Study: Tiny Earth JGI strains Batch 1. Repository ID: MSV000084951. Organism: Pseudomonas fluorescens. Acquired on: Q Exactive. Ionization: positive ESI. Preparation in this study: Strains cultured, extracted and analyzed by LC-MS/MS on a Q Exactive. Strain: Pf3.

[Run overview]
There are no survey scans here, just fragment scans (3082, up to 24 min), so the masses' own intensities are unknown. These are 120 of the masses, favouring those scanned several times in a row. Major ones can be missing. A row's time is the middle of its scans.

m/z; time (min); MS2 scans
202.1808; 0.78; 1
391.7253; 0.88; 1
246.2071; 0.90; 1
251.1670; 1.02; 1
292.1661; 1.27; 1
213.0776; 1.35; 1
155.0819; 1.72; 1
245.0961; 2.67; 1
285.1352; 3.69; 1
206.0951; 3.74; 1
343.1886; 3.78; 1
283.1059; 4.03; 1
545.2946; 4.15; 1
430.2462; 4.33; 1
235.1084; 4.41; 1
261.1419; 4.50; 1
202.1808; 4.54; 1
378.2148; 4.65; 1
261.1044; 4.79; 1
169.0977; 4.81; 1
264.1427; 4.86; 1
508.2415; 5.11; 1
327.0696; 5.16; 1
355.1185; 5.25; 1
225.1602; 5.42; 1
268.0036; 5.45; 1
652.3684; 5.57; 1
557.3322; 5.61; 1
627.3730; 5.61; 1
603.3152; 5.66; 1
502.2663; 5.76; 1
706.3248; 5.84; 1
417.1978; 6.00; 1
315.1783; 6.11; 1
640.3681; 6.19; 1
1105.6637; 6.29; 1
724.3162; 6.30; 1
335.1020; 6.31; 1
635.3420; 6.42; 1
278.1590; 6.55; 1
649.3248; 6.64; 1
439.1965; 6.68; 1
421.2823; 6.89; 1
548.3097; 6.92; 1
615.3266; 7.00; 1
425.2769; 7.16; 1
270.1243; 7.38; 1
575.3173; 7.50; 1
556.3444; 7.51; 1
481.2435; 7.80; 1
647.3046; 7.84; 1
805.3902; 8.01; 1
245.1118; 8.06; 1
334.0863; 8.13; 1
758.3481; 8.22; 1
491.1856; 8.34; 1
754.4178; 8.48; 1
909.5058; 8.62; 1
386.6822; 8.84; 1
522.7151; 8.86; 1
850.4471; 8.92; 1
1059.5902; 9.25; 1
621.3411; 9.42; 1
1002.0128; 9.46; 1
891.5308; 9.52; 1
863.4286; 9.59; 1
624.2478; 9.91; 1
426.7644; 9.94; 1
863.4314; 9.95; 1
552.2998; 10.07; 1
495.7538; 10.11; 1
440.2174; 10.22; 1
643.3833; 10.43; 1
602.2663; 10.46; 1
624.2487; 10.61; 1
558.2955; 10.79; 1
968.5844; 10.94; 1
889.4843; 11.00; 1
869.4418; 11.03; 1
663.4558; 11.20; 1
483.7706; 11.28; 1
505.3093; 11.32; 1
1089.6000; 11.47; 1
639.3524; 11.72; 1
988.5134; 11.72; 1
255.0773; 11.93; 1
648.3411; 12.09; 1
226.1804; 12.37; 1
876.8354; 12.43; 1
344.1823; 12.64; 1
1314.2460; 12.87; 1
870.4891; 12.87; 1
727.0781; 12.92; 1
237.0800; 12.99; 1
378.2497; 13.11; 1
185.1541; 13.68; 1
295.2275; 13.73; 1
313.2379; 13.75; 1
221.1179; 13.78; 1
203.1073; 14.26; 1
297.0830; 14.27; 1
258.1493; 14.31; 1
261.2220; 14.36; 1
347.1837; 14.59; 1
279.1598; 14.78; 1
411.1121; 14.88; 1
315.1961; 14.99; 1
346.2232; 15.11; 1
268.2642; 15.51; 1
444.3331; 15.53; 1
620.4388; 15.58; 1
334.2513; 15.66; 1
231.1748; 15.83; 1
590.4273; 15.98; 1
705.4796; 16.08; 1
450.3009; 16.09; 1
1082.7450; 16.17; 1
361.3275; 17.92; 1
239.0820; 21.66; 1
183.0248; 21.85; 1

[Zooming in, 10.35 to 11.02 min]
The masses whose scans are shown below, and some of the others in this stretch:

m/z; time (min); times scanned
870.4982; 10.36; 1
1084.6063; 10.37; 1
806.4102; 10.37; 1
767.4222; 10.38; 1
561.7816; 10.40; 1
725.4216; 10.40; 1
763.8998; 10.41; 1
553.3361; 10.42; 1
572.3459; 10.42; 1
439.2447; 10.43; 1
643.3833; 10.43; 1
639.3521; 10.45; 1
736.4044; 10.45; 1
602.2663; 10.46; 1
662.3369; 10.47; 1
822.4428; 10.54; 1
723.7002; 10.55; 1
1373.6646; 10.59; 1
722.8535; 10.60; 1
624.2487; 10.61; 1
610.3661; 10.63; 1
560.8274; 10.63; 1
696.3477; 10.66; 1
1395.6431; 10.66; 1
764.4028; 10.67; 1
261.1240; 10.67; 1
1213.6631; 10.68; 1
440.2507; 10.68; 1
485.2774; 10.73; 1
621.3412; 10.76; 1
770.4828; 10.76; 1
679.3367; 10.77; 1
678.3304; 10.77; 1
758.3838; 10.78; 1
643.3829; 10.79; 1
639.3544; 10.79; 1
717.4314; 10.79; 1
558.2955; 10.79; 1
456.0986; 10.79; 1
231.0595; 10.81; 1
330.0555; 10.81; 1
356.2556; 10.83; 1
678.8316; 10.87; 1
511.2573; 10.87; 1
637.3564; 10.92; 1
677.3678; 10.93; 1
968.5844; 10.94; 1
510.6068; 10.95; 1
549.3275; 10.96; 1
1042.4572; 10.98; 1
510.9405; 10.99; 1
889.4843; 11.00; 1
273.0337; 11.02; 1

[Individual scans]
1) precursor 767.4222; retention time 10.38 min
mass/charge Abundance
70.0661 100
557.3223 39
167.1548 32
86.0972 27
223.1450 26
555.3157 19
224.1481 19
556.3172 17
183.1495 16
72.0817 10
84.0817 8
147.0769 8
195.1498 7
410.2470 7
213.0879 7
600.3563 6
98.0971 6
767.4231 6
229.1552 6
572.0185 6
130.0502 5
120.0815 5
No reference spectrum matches. Formula: undetermined. Small ions: 167.1548 C10H19N2+, 147.0769 C5H11N2O3+, 130.0502 C5H8NO3+, 120.0815 C8H10N+, 98.0971 C6H12N+, 86.0972 C5H12N+. Often a marker: 86.0972 (leucine or isoleucine immonium); isomers are possible.

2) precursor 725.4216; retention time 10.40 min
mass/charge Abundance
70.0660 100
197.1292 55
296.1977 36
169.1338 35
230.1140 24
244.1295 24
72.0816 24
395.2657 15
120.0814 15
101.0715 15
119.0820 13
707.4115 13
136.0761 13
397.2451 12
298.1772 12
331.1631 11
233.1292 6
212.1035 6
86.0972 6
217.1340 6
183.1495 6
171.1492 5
C33H57N8O10+; most likely C33H56N8O10 as [M+H]+. No structure assigned.
Peak formulas, by exact mass:
- 707.4115 C33H55N8O9+
- 298.1772 C14H24N3O4+
- 296.1977 C15H26N3O3+
- 244.1295 C10H18N3O4+
- 233.1292 C13H17N2O2+
- 230.1140 C9H16N3O4+
- 217.1340 C13H17N2O+
- 212.1035 C9H14N3O3+
- 197.1292 C10H17N2O2+
- 183.1495 C10H19N2O+
- 171.1492 C9H19N2O+
- 169.1338 C9H17N2O+
- 136.0761 C8H10NO+
- 120.0814 C8H10N+
- 119.0820 C4H11N2O2+
- 101.0715 C4H9N2O+
- 86.0972 C5H12N+
- 72.0816 C4H10N+
- 70.0660 C4H8N+

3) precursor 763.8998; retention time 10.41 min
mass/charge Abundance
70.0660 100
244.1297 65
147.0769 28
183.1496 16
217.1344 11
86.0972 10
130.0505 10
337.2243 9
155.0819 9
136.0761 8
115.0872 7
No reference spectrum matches. Formula: undetermined. Small ions: 155.0819 C7H11N2O2+, 147.0769 C5H11N2O3+, 136.0761 C8H10NO+, 130.0505 C5H8NO3+, 115.0872 C5H11N2O+, 86.0972 C5H12N+.

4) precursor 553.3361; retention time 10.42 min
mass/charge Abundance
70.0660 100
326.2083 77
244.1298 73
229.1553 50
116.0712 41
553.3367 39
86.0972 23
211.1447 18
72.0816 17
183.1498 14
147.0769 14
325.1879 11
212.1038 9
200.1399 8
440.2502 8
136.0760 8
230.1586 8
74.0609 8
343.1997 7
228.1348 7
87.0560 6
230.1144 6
Tentatively CCC(C)C(NC(=O)C(N)CC(N)=O)C(=O)N1CCCC1C(=O)N1CCCC1C(=O)NC(CC(C)C)C(=O)O or a related isomer (C26H44N6O7, [M+H]+). Class: Polypeptides.
Candidates for C26H44N6O7 [M+H]+, with the chance of each:
- CCC(C)C(NC(=O)C(N)CC(N)=O)C(=O)N1CCCC1C(=O)N1CCCC1C(=O)NC(CC(C)C)C(=O)O 13%
- none of these 87%
Peak formulas, by exact mass:
- 553.3367 C26H45N6O7+ (precursor)
- 343.1997 C15H27N4O5+
- 326.2083 C16H28N3O4+
- 325.1879 C15H25N4O4+
- 244.1298 C10H18N3O4+
- 230.1144 C9H16N3O4+
- 229.1553 C11H21N2O3+
- 228.1348 C10H18N3O3+
- 212.1038 C9H14N3O3+
- 211.1447 C11H19N2O2+
- 200.1399 C9H18N3O2+
- 183.1498 C10H19N2O+
- 147.0769 C5H11N2O3+
- 136.0760 C8H10NO+
- 116.0712 C5H10NO2+
- 87.0560 C3H7N2O+
- 86.0972 C5H12N+
- 74.0609 C3H8NO+
- 72.0816 C4H10N+
- 70.0660 C4H8N+

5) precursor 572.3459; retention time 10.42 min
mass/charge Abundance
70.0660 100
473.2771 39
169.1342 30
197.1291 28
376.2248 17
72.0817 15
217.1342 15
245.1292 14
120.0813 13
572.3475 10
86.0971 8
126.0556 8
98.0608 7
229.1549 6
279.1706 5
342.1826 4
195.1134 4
C30H46N5O6+; most likely C30H45N5O6 as [M+H]+. No structure assigned. Class: Polypeptides.
Candidates for C30H45N5O6 [M+H]+, with the chance of each:
- CC(C)CC(NC(=O)C(Cc1ccccc1)NC(=O)C1CCCN1C(=O)C1CCCN1C(=O)C(N)C(C)C)C(=O)O 60%
- none of these 40%
Peak formulas, by exact mass:
- 572.3475 C30H46N5O6+ (precursor)
- 473.2771 C25H37N4O5+
- 376.2248 C20H30N3O4+
- 342.1826 C19H24N3O3+
- 279.1706 C15H23N2O3+
- 245.1292 C14H17N2O2+
- 229.1549 C11H21N2O3+
- 217.1342 C13H17N2O+
- 197.1291 C10H17N2O2+
- 195.1134 C10H15N2O2+
- 169.1342 C9H17N2O+
- 126.0556 C6H8NO2+
- 120.0813 C8H10N+
- 98.0608 C5H8NO+
- 86.0971 C5H12N+
- 72.0817 C4H10N+
- 70.0660 C4H8N+

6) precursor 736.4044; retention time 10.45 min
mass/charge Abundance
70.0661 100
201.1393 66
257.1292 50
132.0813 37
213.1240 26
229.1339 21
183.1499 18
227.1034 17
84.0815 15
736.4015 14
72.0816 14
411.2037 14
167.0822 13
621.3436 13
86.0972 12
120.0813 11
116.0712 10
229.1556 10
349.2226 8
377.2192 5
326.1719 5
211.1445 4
Best ion formula, uncertain: C38H54N7O8+.
Peak formulas, by exact mass:
- 736.4015 C38H54N7O8+ (precursor)
- 349.2226 C17H33O7+
- 326.1719 C15H24N3O5+
- 257.1292 C15H17N2O2+
- 229.1556 C11H21N2O3+
- 229.1339 C14H17N2O+
- 227.1034 C10H15N2O4+
- 213.1240 C10H17N2O3+
- 211.1445 C11H19N2O2+
- 201.1393 C13H17N2+
- 183.1499 C10H19N2O+
- 167.0822 C8H11N2O2+
- 132.0813 C9H10N+
- 120.0813 C8H10N+
- 116.0712 C5H10NO2+
- 86.0972 C5H12N+
- 84.0815 C5H10N+
- 72.0816 C4H10N+
- 70.0661 C4H8N+

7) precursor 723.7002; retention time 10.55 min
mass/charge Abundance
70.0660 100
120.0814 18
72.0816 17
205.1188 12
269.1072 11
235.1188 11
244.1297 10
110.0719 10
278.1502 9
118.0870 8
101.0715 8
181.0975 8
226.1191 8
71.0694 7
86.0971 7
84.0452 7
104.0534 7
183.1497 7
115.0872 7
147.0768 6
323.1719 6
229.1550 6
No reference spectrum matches. Formula: undetermined. Small ions: 147.0768 C5H11N2O3+, 120.0814 C8H10N+, 118.0870 C5H12NO2+, 115.0872 C5H11N2O+, 110.0719 C5H8N3+, 101.0715 C4H9N2O+, 86.0971 C5H12N+, 84.0452 C4H6NO+. Often a marker: 120.0814 (phenylalanine immonium); isomers are possible.

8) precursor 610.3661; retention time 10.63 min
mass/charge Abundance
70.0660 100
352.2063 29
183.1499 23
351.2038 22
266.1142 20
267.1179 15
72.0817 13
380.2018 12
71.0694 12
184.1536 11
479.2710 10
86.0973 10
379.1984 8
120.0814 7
Best ion formula, uncertain: C29H49N6O8+. The selected precursor is its M+1 isotope peak.

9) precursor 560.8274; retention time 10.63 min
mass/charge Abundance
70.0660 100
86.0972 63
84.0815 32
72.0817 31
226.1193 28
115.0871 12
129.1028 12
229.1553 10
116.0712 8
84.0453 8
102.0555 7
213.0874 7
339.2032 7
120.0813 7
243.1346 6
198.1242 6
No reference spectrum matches. Formula: undetermined. Small ions: 129.1028 C6H13N2O+, 120.0813 C8H10N+, 116.0712 C5H10NO2+, 115.0871 C5H11N2O+, 102.0555 C4H8NO2+, 86.0972 C5H12N+, 84.0815 C5H10N+. Often a marker: 86.0972 (leucine or isoleucine immonium), 84.0815 (lysine or pipecolate immonium); isomers are possible.

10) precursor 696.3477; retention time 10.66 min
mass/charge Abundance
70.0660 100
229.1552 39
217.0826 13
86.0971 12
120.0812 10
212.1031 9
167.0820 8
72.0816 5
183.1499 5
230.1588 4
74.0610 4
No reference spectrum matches. Formula: undetermined. Small ions: 167.0820 C8H11N2O2+, 120.0812 C8H10N+, 86.0971 C5H12N+.

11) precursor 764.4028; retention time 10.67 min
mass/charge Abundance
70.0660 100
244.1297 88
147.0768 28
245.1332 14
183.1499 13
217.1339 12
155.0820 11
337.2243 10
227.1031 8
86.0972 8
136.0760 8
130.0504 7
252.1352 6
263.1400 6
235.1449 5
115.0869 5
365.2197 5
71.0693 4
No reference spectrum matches. Formula: undetermined. Small ions: 155.0820 C7H11N2O2+, 147.0768 C5H11N2O3+, 136.0760 C8H10NO+, 130.0504 C5H8NO3+, 86.0972 C5H12N+.

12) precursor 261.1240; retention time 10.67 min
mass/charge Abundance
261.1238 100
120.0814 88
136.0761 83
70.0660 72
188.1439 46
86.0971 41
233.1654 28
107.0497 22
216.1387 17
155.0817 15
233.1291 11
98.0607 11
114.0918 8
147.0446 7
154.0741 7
Tentatively cyclo(tyrosyl-prolyl), O=C1NC(Cc2ccc(O)cc2)C(=O)N2CCCC12 or a related isomer (C14H16N2O3, [M+H]+). Class: Carboxylic acids and derivatives.
Peak formulas, by exact mass:
- 261.1238 C14H17N2O3+ (precursor)
- 233.1291 C13H17N2O2+
- 155.0817 C7H11N2O2+
- 147.0446 C9H7O2+
- 136.0761 C8H10NO+
- 120.0814 C8H10N+
- 114.0918 C6H12NO+
- 107.0497 C7H7O+
- 98.0607 C5H8NO+
- 86.0971 C5H12N+
- 70.0660 C4H8N+

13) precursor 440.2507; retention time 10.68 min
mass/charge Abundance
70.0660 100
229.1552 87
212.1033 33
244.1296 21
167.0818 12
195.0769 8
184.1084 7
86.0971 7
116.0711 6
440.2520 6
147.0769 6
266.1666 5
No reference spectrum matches. Formula: undetermined. Small ions: 167.0818 C8H11N2O2+, 147.0769 C5H11N2O3+, 116.0711 C5H10NO2+, 86.0971 C5H12N+.

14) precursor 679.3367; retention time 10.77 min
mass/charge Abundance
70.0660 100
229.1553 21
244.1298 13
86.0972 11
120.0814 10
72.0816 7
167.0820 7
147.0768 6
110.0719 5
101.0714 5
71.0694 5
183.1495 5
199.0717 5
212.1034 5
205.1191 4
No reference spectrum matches. Formula: undetermined. Small ions: 167.0820 C8H11N2O2+, 147.0768 C5H11N2O3+, 120.0814 C8H10N+, 86.0972 C5H12N+.

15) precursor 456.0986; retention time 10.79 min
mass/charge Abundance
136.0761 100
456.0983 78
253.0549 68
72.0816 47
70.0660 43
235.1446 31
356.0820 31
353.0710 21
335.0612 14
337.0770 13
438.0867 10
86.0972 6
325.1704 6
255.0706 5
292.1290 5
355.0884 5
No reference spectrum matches. Formula: undetermined. Small ions: 136.0761 C8H10NO+, 86.0972 C5H12N+. Often a marker: 136.0761 (tyrosine immonium); isomers are possible.

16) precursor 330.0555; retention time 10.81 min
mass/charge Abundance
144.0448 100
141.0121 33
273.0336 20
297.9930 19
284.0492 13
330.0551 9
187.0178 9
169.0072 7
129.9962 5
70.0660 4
Likely Indolokine A3, O=C(O)CNC(=O)c1csc(C(=O)c2c[nH]c3ccccc23)n1 (C15H11N3O4S, [M+H]+). Class: Carboxylic acids and derivatives.
Candidates for C15H11N3O4S [M+H]+, with the chance of each:
- Indolokine A3, O=C(O)CNC(=O)c1csc(C(=O)c2c[nH]c3ccccc23)n1 78%
- none of these 22%
Peak formulas, by exact mass:
- 330.0551 C15H12N3O4S+ (precursor)
- 284.0492 C14H10N3O2S+
- 273.0336 C13H9N2O3S+
- 169.0072 C6H5N2O2S+
- 144.0448 C9H6NO+ (*C(=O)c1c[nH]c2ccccc12)
- 141.0121 C5H5N2OS+
- 129.9962 C4H4NO2S+

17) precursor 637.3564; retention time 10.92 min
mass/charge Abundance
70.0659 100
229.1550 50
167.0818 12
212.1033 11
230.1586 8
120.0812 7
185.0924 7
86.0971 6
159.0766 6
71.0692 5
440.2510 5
C30H49N6O9+; most likely C30H48N6O9 as [M+H]+. No structure assigned. Class: Polypeptides. This scan alone may not settle the call.
Candidates for C30H48N6O9 [M+H]+, with the chance of each:
- CCC(C)C(NC(=O)C1CCCN1C(=O)C1CCCN1C(=O)C(NC(=O)C1CCC(=O)N1)C(C)C)C(=O)NC(C(=O)O)C(C)O (in silico) 6%
- CC(C)CC(NC(=O)C1CCCN1C(=O)C1CCCN1C(=O)C(NC(=O)C1CCC(=O)N1)C(C)C)C(=O)NC(C(=O)O)C(C)O (in silico) 5%
- none of these 89%
Peak formulas, by exact mass:
- 440.2510 C20H34N5O6+
- 229.1550 C11H21N2O3+
- 212.1033 C9H14N3O3+
- 185.0924 C8H13N2O3+
- 167.0818 C8H11N2O2+
- 159.0766 C6H11N2O3+
- 120.0812 C8H10N+
- 86.0971 C5H12N+
- 70.0659 C4H8N+

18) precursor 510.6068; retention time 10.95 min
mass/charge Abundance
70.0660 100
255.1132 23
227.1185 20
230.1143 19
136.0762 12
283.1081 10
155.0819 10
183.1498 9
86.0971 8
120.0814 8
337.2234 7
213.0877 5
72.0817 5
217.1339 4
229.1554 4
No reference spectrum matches. Formula: undetermined. Small ions: 155.0819 C7H11N2O2+, 136.0762 C8H10NO+, 120.0814 C8H10N+, 86.0971 C5H12N+.

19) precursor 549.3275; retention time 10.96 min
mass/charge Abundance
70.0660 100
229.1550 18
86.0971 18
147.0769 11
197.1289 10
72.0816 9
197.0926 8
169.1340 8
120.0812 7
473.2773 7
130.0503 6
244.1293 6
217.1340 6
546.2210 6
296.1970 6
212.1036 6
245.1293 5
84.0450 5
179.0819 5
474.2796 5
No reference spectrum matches. Formula: undetermined. Small ions: 169.1340 C9H17N2O+, 147.0769 C5H11N2O3+, 130.0503 C5H8NO3+, 120.0812 C8H10N+, 86.0971 C5H12N+. Often a marker: 86.0971 (leucine or isoleucine immonium); isomers are possible.

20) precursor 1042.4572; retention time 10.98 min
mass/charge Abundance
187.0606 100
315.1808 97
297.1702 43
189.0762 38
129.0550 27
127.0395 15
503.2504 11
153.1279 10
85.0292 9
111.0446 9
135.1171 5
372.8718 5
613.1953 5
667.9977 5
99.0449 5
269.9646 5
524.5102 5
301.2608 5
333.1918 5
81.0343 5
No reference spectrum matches. Formula: undetermined. Small ions: 153.1279 C10H17O+, 135.1171 C10H15+, 129.0550 C6H9O3+, 127.0395 C6H7O3+, 111.0446 C6H7O2+, 99.0449 C5H7O2+, 85.0292 C4H5O2+.

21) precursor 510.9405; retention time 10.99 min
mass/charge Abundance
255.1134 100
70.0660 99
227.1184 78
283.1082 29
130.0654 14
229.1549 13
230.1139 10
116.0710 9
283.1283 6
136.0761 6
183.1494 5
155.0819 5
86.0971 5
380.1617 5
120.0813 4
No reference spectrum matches. Formula: undetermined. Small ions: 136.0761 C8H10NO+, 130.0654 C9H8N+, 116.0710 C5H10NO2+.

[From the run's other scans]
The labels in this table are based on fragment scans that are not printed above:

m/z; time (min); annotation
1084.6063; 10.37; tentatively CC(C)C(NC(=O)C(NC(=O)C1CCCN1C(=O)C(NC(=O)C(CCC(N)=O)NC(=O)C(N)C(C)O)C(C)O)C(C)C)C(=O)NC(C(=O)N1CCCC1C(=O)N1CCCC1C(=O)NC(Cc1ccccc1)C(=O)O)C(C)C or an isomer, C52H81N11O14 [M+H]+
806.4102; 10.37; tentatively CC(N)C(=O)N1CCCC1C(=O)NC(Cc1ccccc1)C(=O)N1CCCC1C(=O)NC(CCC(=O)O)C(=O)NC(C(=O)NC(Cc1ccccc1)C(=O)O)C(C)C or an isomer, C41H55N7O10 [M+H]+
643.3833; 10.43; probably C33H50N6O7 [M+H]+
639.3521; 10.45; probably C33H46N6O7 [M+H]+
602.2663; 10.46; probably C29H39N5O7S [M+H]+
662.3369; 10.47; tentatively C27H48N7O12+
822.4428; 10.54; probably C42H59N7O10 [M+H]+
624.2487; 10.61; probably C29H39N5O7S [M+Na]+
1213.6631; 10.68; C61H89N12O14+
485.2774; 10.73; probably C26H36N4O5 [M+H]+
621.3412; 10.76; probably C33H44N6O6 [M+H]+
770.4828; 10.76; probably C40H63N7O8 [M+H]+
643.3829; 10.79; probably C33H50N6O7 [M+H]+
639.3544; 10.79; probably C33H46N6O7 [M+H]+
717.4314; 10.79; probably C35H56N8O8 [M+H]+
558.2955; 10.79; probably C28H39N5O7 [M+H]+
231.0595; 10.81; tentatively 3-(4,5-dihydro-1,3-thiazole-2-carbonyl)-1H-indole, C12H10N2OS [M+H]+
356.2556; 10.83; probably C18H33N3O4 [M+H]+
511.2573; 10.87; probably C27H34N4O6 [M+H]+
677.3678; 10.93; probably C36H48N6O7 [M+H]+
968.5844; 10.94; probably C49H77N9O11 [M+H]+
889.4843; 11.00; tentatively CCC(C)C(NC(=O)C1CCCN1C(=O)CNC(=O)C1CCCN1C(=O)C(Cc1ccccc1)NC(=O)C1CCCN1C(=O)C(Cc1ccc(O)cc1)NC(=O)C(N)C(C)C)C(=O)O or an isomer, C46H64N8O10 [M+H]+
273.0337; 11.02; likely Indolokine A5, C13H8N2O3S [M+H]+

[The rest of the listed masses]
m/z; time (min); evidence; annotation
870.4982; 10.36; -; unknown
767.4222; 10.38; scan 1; unknown
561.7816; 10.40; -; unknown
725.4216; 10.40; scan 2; probably C33H56N8O10 [M+H]+
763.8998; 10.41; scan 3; unknown
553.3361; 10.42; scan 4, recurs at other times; tentatively CCC(C)C(NC(=O)C(N)CC(N)=O)C(=O)N1CCCC1C(=O)N1CCCC1C(=O)NC(CC(C)C)C(=O)O or an isomer, C26H44N6O7 [M+H]+ (perhaps background, or a peak's tail)
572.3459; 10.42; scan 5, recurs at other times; probably C30H45N5O6 [M+H]+ (perhaps background, or a peak's tail)
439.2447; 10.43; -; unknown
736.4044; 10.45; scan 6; tentatively C38H54N7O8+
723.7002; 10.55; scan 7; unknown
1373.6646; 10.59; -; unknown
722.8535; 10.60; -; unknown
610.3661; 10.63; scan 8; perhaps an isotope peak of C29H49N6O8+
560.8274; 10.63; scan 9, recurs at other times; unknown (perhaps background, or a peak's tail)
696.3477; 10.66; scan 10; unknown
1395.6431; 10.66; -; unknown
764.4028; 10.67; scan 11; unknown
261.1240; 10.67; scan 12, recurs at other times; tentatively cyclo(tyrosyl-prolyl) or an isomer, C14H16N2O3 [M+H]+ (perhaps background, or a peak's tail)
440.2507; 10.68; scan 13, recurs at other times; unknown (perhaps background, or a peak's tail)
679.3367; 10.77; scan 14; unknown
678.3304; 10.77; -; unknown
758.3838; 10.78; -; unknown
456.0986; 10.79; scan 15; unknown
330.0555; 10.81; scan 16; likely Indolokine A3, C15H11N3O4S [M+H]+
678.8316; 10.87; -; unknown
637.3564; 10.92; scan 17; probably C30H48N6O9 [M+H]+
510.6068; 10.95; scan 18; unknown
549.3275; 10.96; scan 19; unknown
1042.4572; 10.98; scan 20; unknown
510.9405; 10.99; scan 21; unknown